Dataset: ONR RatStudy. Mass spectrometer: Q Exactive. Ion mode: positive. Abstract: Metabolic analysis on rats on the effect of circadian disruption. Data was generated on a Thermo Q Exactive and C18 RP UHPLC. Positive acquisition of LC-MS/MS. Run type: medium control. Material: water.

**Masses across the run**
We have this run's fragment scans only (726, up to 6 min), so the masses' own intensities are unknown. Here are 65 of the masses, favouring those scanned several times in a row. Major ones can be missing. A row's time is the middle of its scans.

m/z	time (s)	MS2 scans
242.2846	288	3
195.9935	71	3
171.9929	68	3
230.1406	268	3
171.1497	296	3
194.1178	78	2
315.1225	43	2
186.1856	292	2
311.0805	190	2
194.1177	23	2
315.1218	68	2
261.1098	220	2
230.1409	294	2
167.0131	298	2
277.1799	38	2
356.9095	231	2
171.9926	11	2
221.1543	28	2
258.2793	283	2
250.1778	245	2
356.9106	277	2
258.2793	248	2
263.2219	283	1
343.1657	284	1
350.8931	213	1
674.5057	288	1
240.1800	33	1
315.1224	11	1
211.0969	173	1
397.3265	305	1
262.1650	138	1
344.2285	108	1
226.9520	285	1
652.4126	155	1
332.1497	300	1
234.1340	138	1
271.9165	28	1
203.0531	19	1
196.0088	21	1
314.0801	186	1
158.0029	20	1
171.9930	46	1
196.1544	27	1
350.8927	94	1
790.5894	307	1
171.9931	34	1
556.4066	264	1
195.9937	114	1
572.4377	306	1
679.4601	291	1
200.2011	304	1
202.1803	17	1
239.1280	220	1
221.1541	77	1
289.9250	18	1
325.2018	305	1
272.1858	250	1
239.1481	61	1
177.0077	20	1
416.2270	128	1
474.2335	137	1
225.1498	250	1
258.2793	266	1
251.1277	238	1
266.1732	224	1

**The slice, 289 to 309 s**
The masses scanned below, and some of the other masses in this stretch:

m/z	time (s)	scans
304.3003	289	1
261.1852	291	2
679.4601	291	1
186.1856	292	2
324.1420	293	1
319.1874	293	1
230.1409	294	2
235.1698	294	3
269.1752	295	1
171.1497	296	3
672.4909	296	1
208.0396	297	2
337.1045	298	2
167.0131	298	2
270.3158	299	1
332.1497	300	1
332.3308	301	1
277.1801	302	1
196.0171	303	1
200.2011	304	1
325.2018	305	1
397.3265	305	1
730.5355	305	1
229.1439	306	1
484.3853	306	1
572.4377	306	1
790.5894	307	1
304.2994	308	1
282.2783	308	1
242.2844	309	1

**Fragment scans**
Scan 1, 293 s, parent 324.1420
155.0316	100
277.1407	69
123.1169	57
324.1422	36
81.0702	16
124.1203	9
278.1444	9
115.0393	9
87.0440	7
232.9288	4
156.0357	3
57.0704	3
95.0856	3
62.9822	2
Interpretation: C14H23NNaO6+; most likely C14H23NO6 as [M+Na]+. No structure assigned. (p = 0.96). Likely class: Fatty Acyls.
Peaks: m/z 81.0702 C6H9+; m/z 87.0440 C4H7O2+; m/z 115.0393 C5H7O3+; m/z 123.1169 C9H15+; m/z 155.0316 C5H8NaO4+; m/z 324.1422 C14H23NNaO6+ (precursor)

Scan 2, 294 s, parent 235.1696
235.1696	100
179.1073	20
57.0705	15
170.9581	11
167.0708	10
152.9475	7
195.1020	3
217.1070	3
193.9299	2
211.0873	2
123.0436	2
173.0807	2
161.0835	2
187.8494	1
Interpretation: [M+H]+ of C15H22O2; best candidate, uncertain: 3,5-Ditert-butyl-4-hydroxybenzaldehyde, CC(C)(C)c1cc(C=O)cc(C(C)(C)C)c1O.

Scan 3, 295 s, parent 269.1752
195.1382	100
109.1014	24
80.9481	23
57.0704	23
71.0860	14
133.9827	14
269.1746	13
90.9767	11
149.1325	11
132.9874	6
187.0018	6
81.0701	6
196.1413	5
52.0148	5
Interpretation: Ion formula C15H25O4+; adduct and structure open. (p = 0.93).
Peaks: m/z 57.0704 C4H9+; m/z 71.0860 C5H11+; m/z 81.0701 C6H9+; m/z 109.1014 C8H13+; m/z 149.1325 C11H17+; m/z 195.1382 C12H19O2+; m/z 269.1746 C15H25O4+ (precursor)

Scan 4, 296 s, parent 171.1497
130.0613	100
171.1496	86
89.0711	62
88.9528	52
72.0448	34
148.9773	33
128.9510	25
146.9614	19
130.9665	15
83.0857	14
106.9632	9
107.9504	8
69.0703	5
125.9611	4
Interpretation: C9H19N2O+; most likely C9H18N2O as [M+H]+. No structure assigned. Much of the strong signal is not assigned to this ion.

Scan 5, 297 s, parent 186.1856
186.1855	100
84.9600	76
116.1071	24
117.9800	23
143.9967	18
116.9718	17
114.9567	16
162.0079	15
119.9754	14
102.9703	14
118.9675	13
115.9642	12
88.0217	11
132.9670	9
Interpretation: C11H24NO+; most likely C11H23NO as [M+H]+. No structure assigned. Much of the strong signal is not assigned to this ion.

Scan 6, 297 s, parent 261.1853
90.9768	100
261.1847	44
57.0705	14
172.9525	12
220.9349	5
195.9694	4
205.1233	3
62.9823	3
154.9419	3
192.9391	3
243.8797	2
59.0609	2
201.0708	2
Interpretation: Ion formula probably C17H25O2+. This spectrum alone may not be enough to confirm it. Much of the strong signal is not assigned to this ion.

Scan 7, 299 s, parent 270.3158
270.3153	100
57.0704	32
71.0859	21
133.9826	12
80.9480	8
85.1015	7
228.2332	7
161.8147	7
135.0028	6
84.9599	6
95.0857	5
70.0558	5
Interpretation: Ion formula C18H40N+; adduct and structure open. (p = 1.00). Likely class: Organonitrogen compounds.
Peaks: m/z 57.0704 C4H9+; m/z 71.0859 C5H11+; m/z 85.1015 C6H13+; m/z 270.3153 C18H40N+ (precursor)

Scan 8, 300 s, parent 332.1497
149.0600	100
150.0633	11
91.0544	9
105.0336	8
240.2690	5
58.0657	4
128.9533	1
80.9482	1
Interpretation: C18H18O5, seen as [M+NH4]+; assigned to Diethylene glycol dibenzoate, O=C(OCCOCCOC(=O)c1ccccc1)c1ccccc1. (p = 0.97). Likely class: Benzene and substituted derivatives.
Structure candidates for C18H18O5 [M+NH4]+, most likely first: Diethylene glycol dibenzoate, O=C(OCCOCCOC(=O)c1ccccc1)c1ccccc1 0.97; not listed 0.03
Peaks: m/z 91.0544 C7H7+; m/z 105.0336 C7H5O+ benzoyl; m/z 149.0600 C9H9O2+ (piece *CCOC(=O)c1ccccc1)

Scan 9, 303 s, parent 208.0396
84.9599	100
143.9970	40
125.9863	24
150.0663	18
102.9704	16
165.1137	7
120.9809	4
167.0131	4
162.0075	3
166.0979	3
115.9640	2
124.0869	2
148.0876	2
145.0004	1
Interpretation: Reads as calcium adduct ion (CaC7H10N3O2+). (p = 0.80)

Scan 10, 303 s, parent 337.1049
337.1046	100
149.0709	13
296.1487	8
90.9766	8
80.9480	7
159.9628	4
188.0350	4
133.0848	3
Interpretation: Ion formula C18H18NaO5+; adduct and structure open. Another ion of the same compound would help confirm this.

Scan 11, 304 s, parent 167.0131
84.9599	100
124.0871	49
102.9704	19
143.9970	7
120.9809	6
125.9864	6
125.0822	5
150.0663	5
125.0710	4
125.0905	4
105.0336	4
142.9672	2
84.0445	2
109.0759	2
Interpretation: Reads as calcium adduct ion (CaC5H7N2O2+). (p = 0.89)

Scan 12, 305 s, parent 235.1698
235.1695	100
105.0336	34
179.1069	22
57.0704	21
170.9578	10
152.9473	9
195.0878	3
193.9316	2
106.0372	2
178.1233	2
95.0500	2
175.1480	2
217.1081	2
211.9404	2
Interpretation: C15H23O2+; most likely C15H22O2 as [M+H]+. No structure assigned. (p = 0.92).
Structure candidates for C15H22O2 [M+H]+, most likely first: 3,5-Ditert-butyl-4-hydroxybenzaldehyde, CC(C)(C)c1cc(C=O)cc(C(C)(C)C)c1O 0.17; 3,5-Di-tert-butylsalicylaldehyde, CC(C)(C)c1cc(C=O)c(O)c(C(C)(C)C)c1 0.04; not listed 0.79
Peaks: m/z 57.0704 C4H9+; m/z 95.0500 C6H7O+; m/z 105.0336 C7H5O+; m/z 175.1480 C13H19+; m/z 179.1069 C11H15O2+; m/z 235.1695 C15H23O2+ (precursor)

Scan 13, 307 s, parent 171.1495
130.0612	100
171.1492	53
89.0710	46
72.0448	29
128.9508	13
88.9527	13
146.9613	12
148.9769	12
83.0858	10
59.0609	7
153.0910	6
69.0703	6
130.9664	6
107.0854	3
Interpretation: C9H19N2O+; most likely C9H18N2O as [M+H]+. No structure assigned. Much of the strong signal is not assigned to this ion.

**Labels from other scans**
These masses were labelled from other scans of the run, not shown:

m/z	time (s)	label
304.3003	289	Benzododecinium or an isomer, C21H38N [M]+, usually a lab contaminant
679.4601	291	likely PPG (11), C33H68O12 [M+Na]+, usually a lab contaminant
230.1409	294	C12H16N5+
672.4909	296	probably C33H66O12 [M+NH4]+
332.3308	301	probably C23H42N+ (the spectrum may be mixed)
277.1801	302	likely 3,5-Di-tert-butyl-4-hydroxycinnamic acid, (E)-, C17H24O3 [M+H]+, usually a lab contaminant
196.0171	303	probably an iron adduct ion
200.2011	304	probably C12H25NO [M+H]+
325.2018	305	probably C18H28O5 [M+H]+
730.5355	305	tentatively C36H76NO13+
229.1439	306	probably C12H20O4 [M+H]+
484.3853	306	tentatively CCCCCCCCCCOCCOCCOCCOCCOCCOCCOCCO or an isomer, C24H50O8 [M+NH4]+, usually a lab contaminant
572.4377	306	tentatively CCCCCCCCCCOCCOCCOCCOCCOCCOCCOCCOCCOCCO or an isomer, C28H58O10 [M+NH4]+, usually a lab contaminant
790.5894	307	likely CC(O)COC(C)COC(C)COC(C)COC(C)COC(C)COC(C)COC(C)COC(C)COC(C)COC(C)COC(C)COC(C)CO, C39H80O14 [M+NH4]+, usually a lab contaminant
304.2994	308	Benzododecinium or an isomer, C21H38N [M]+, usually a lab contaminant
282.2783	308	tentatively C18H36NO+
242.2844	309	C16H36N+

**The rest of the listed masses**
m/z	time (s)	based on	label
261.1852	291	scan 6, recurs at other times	tentatively C17H25O2+ (the spectrum may be mixed) (perhaps background, or a peak's tail)
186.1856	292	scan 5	probably C11H23NO [M+H]+ (the spectrum may be mixed)
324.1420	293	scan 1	probably C14H23NO6 [M+Na]+
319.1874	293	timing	probably [M+NH4]+ of the molecule that gives 324.1420 (C14H23NO6)
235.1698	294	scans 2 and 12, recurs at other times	tentatively 3,5-Ditert-butyl-4-hydroxybenzaldehyde, C15H22O2 [M+H]+, usually a lab contaminant (perhaps background, or a peak's tail)
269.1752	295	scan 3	C15H25O4+
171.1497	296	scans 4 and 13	probably C9H18N2O [M+H]+ (the spectrum may be mixed)
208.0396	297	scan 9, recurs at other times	probably a calcium adduct ion (perhaps background, or a peak's tail)
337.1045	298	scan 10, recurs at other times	probably C18H18NaO5+ (perhaps background, or a peak's tail)
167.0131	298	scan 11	probably a calcium adduct ion
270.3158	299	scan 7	C18H40N+
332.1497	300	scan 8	Diethylene glycol dibenzoate, C18H18O5 [M+NH4]+, usually a lab contaminant
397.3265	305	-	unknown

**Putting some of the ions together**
- At 293 s, 2 masses probably come from one molecule, C14H23NO6: 324.1420 [M+Na]+ and 319.1874 [M+NH4]+.